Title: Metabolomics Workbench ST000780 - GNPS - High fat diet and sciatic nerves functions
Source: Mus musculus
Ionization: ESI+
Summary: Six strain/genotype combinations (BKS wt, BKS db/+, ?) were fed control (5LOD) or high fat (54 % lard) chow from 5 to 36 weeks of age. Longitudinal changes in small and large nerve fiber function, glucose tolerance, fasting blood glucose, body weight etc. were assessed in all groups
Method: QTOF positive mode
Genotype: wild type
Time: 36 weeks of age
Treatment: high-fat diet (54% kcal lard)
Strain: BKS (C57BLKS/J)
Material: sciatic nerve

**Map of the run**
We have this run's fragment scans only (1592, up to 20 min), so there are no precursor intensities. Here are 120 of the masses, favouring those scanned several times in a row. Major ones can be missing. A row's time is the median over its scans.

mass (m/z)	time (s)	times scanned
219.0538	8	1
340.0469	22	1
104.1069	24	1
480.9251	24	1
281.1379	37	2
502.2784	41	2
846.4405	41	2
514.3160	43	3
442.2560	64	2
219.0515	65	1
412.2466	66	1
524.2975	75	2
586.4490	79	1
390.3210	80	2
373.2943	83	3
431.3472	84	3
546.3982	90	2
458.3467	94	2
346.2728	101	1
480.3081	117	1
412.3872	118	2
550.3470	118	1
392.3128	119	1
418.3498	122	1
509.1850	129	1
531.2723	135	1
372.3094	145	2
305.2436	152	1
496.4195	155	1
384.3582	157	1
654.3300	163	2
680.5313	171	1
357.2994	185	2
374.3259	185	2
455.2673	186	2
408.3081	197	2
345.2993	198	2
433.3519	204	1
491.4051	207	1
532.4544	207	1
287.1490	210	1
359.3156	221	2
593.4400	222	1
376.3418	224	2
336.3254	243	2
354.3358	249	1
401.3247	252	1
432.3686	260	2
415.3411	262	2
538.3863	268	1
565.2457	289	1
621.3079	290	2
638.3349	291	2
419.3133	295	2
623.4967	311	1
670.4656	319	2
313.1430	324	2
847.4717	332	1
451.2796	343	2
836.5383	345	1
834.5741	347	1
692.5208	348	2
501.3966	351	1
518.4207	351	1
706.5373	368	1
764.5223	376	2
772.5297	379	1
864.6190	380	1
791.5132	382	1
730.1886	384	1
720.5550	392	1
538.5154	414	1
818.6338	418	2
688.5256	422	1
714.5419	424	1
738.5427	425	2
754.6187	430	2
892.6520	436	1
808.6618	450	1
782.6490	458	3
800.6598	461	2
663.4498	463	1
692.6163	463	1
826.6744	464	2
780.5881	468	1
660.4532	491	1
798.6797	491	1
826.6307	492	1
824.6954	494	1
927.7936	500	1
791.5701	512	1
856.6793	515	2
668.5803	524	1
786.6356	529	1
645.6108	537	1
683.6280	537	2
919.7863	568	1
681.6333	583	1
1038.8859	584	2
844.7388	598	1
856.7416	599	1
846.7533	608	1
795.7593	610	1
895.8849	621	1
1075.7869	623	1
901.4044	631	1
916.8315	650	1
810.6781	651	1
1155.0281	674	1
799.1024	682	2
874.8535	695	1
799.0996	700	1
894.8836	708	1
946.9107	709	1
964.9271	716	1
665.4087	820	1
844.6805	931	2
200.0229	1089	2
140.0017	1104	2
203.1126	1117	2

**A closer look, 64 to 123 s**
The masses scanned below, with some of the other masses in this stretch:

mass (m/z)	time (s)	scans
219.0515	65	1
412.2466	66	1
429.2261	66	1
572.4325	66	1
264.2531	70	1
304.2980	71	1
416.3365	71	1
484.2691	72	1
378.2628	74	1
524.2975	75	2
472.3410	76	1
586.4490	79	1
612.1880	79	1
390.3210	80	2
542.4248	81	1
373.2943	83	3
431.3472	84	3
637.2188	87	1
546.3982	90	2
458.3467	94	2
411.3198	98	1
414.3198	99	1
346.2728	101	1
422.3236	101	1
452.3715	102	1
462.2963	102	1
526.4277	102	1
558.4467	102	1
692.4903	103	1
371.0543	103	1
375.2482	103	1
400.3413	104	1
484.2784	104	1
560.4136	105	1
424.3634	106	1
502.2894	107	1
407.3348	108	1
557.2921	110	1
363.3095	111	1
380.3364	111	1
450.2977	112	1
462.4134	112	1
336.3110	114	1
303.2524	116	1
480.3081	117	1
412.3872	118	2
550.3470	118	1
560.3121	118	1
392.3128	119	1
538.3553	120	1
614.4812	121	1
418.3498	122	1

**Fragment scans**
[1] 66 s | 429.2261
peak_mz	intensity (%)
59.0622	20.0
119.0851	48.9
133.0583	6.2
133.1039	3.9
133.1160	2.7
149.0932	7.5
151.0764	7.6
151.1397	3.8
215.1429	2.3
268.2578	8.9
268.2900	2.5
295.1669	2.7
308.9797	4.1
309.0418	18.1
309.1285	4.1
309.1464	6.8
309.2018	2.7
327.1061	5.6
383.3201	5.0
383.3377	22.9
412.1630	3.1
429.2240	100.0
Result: Fragments with one fitting formula: 151.0764 C9H11O2+, 119.0851 C9H11+.

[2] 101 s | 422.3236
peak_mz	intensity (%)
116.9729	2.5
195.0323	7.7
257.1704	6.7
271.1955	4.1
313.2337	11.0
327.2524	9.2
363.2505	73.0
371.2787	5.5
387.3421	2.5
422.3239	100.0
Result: Probably CAR 16:0, C23H45NO4, as [M+Na]+. This ion alone may not settle the call. Confidence 0.88.
Peak assignments: 422.3239 = precursor | 363.2505 = C20H36NaO4+ (C3H9N lost) | 313.2337 = C16H34NaO4+

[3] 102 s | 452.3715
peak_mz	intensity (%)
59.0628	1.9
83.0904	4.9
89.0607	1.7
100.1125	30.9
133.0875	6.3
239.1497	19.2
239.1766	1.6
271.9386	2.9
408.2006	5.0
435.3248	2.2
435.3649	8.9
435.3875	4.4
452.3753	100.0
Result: Fragments with one fitting formula: 100.1125 C6H14N+, 89.0607 C4H9O2+.

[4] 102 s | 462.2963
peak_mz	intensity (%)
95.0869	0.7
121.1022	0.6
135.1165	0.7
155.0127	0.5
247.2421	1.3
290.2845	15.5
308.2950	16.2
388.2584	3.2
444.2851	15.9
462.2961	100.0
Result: A weak lead: LPE O-18:3, C23H44NO6P, [M+H]+. This ion alone may not settle the call. Confidence 0.68.
Peak assignments: 462.2961 = precursor | 444.2851 = C23H43NO5P+ (H2O lost) | 308.2950 = C20H38NO+ | 290.2845 = C20H36N+ | 247.2421 = C18H31+ | 135.1165 = C10H15+

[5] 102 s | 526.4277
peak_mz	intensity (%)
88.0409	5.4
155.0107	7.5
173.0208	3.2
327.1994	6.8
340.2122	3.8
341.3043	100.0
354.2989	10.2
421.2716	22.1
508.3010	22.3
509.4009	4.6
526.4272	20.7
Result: Candidate ion formulas, none certain: C31H60NO3S+, score 0.19.

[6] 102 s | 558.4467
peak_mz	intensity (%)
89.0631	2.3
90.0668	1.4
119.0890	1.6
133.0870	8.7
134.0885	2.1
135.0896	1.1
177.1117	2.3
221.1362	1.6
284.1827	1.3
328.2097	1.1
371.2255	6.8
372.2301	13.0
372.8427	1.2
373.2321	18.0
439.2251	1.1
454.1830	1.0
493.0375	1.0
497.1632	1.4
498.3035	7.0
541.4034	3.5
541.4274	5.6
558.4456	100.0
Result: Best ion formula, uncertain: C28H62NO9+. What was isolated is the M+2 isotope of that ion.

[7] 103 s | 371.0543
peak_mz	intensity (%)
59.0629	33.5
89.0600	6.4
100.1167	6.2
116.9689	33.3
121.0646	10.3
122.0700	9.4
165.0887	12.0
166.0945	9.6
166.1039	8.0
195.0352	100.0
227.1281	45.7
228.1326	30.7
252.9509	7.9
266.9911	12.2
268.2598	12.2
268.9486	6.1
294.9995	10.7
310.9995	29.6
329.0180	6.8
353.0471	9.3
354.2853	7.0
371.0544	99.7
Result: Reads as metal adduct ion. A better scan would help confirm this. Confidence 0.67.

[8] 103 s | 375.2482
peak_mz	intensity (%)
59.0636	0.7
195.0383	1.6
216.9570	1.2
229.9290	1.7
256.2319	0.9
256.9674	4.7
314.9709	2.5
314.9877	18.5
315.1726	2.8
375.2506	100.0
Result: Best ion formula, uncertain: C21H36NaO4+. This ion alone may not settle the call.

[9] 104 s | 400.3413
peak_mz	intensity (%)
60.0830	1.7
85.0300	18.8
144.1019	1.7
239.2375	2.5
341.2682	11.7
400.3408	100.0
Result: Comes out with scan 2, and together they fit one molecule, C23H45NO4, as [M+Na]+ there and [M+H]+ here. So this ion is probably C23H46NO4+.

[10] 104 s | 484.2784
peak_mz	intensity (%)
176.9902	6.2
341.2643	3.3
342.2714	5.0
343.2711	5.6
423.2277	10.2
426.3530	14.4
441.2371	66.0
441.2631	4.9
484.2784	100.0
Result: Appears at about the same time as scan 4, and together they fit one molecule, C23H44NO6P, as [M+H]+ there and [M+Na]+ here. Probably LPE O-18:3, C23H44NO6P, as [M+Na]+. Confidence 0.72.
Peak assignments: 484.2784 = precursor | 441.2371 = C21H39NaO6P+ (C2H5N lost) | 423.2277 = C21H37NaO5P+ (C2H7NO lost)

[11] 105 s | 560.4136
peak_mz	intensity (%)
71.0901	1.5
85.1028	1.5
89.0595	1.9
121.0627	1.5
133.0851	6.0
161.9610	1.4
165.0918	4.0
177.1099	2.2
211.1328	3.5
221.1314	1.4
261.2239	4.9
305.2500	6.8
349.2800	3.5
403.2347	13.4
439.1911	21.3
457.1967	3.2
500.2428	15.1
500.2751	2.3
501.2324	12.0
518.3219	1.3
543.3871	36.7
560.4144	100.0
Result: Ion C30H58NO8+, likely [M+NH4]+ of C30H54O8; structure open. Confidence 0.89.
Possible structures for C30H54O8 [M+NH4]+ (probability): 17% CCCCCCCCCCc1ccc(OCCOCCOCCOCCOCCOCCOCCO)cc1 (in silico) | 83% none of these
Peak assignments: 560.4144 = precursor | 543.3871 = C30H55O8+ (NH3 lost) | 403.2347 = C20H35O8+ | 211.1328 = C12H19O3+ | 165.0918 = C10H13O2+

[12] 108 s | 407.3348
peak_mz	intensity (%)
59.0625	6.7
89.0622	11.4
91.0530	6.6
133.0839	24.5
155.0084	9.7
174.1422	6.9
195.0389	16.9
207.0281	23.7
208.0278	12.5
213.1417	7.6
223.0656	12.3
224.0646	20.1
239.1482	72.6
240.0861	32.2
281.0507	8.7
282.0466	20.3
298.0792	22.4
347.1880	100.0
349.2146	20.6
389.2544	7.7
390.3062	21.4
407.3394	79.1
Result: Composition C22H47O6+; not identified further. A better scan would help confirm this.

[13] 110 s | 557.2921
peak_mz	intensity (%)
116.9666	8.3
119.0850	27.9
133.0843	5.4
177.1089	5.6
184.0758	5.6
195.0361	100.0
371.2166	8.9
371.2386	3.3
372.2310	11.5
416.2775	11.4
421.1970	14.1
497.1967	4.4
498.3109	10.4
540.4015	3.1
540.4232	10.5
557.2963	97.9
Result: Neutral losses: C2H8NO4P to 416.2775. Fragments with one fitting formula: 119.0850 C9H11+.

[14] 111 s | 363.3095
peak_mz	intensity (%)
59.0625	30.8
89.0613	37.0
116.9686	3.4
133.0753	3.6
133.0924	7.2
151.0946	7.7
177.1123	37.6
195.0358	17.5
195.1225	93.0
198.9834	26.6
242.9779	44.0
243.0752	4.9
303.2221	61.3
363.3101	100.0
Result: Likely 3,6,9,12-Tetraoxatetracosan-1-ol, CCCCCCCCCCCCOCCOCCOCCOCCO or a close isomer (C20H42O5, [M+H]+).

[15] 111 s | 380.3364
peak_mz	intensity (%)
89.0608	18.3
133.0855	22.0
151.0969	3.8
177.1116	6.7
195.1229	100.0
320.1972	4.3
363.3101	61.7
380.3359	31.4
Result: Elutes with scan 14, and the two masses fit one molecule, C20H42O5, as [M+H]+ there and [M+NH4]+ here. Likely 3,6,9,12-Tetraoxatetracosan-1-ol, CCCCCCCCCCCCOCCOCCOCCOCCO or a close isomer (C20H42O5, [M+NH4]+). Confidence 0.79. Class: Organooxygen compounds.
Peak assignments: 380.3359 = precursor | 363.3101 = C20H43O5+ (NH3 lost) | 195.1229 = C8H19O5+

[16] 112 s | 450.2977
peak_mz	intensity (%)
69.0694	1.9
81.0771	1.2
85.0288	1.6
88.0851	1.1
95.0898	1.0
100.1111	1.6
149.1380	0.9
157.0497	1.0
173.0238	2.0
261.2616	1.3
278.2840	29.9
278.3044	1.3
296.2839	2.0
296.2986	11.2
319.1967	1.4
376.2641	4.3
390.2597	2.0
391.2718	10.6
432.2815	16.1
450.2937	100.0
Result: Fragments with one fitting formula: 85.0288 C4H5O2+, 69.0694 C5H9+.

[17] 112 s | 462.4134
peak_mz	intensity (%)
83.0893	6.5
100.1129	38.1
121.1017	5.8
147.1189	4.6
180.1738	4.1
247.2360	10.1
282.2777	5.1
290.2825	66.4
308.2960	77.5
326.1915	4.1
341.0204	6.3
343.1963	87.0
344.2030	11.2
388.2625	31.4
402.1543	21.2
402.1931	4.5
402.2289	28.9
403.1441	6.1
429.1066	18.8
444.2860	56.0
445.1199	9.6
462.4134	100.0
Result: Fragments with one fitting formula: 121.1017 C9H13+, 100.1129 C6H14N+.

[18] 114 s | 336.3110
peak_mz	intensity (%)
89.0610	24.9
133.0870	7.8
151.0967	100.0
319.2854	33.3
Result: Tentatively Triethylene Glycol Monododecyl Ether, CCCCCCCCCCCCOCCOCCOCCO or a related isomer (C18H38O4, [M+NH4]+). Confidence 0.70. Class: Organooxygen compounds.
Peak assignments: 319.2854 = C18H39O4+ (NH3 lost) | 151.0967 = C6H15O4+

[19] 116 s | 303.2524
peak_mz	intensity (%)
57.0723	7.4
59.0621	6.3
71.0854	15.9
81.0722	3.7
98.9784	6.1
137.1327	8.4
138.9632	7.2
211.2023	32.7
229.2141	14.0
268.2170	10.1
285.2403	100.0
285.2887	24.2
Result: Composition C17H35O4+; not identified further. A better scan would help confirm this.

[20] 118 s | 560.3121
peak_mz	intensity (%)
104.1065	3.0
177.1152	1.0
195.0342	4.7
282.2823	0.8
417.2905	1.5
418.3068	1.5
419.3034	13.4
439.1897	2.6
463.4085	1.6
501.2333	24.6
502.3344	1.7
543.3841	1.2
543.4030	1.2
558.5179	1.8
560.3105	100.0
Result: Best ion formula, uncertain: C26H52KNO7P+. A better scan would help confirm this.

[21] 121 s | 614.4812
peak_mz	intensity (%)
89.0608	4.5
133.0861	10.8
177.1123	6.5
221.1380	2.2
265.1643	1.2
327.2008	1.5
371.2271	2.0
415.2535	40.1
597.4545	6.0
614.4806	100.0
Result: Ion C31H68NO10+, likely [M+NH4]+ of C31H64O10; structure open. Confidence 0.85.
Possible structures for C31H64O10 [M+NH4]+ (probability): 5% CCCCCCCCCCCCCOCCOCCOCCOCCOCCOCCOCCOCCOCCO | 5% CCCCCCCC(CCCCC)OCCOCCOCCOCCOCCOCCOCCOCCOCCO | 3% CCCCCCCCCCCC(C)OCCOCCOCCOCCOCCOCCOCCOCCOCCO (in silico) | 87% none of these
Peak assignments: 614.4806 = precursor | 597.4545 = C31H65O10+ (NH3 lost) | 415.2535 = C18H39O10+ | 371.2271 = C16H35O9+ | 221.1380 = C10H21O5+ | 177.1123 = C8H17O4+ | 133.0861 = C6H13O3+ | 89.0608 = C4H9O2+

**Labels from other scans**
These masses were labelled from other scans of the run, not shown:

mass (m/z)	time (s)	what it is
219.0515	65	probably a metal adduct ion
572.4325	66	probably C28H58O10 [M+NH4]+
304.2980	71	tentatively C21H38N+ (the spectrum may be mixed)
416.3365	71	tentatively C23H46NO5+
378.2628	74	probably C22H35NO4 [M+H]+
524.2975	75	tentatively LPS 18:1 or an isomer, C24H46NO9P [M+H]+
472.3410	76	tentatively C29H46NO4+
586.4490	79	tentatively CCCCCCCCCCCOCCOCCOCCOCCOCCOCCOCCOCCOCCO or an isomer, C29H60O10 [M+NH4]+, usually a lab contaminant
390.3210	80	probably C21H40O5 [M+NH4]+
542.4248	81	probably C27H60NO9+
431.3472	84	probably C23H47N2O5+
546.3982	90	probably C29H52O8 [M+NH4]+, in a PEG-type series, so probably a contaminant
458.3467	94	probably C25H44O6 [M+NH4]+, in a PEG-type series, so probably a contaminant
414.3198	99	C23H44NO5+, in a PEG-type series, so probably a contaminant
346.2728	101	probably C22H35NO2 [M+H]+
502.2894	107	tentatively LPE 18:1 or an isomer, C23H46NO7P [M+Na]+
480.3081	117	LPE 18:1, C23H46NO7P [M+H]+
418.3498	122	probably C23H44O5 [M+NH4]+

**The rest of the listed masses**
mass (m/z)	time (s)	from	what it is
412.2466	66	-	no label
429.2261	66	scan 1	no label
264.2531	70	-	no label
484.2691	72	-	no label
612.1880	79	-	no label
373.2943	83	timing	probably [M+H]+ of the molecule that gives 390.3210 (C21H40O5)
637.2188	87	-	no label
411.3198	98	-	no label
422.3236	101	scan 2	likely CAR 16:0, C23H45NO4 [M+Na]+
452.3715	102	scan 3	no label
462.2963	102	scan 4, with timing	probably [M+H]+ of the molecule that gives 484.2784 (likely LPE O-18:3)
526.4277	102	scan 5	no label
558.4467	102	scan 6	perhaps an isotope peak of C28H62NO9+
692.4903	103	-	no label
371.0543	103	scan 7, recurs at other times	probably a metal adduct ion (perhaps background, or a peak's tail)
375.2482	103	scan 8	tentatively C21H36NaO4+
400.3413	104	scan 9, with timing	probably [M+H]+ of the molecule that gives 422.3236 (likely CAR 16:0)
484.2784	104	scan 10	likely LPE O-18:3, C23H44NO6P [M+Na]+
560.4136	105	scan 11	probably C30H54O8 [M+NH4]+
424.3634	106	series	probably a PEG-type polymer or detergent, one of a series with steps of C2H4O
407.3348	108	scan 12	probably C22H47O6+
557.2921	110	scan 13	no label
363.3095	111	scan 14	likely 3,6,9,12-Tetraoxatetracosan-1-ol or an isomer, C20H42O5 [M+H]+, usually a lab contaminant
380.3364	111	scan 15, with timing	probably [M+NH4]+ of the molecule that gives 363.3095 (likely 3,6,9,12-Tetraoxatetracosan-1-ol or an isomer), usually a lab contaminant
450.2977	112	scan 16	no label
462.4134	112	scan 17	no label
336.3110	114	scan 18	tentatively Triethylene Glycol Monododecyl Ether or an isomer, C18H38O4 [M+NH4]+, usually a lab contaminant
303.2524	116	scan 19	probably C17H35O4+
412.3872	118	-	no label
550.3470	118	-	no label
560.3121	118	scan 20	tentatively C26H52KNO7P+
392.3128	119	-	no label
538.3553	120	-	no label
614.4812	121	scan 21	probably C31H64O10 [M+NH4]+

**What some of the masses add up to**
- At 80 s, 2 masses probably come from one molecule, C21H40O5: 390.3210 [M+NH4]+ and 373.2943 [M+H]+.
- At 101 s, 2 masses probably come from one molecule, likely CAR 16:0 (C23H45NO4): 422.3236 [M+Na]+ and 400.3413 [M+H]+.
- At 104 s, 2 masses probably come from one molecule, likely LPE O-18:3 (C23H44NO6P): 484.2784 [M+Na]+ and 462.2963 [M+H]+.
- At 111 s, 2 masses probably come from one molecule, likely 3,6,9,12-Tetraoxatetracosan-1-ol or an isomer (C20H42O5), usually a lab contaminant: 363.3095 [M+H]+ and 380.3364 [M+NH4]+.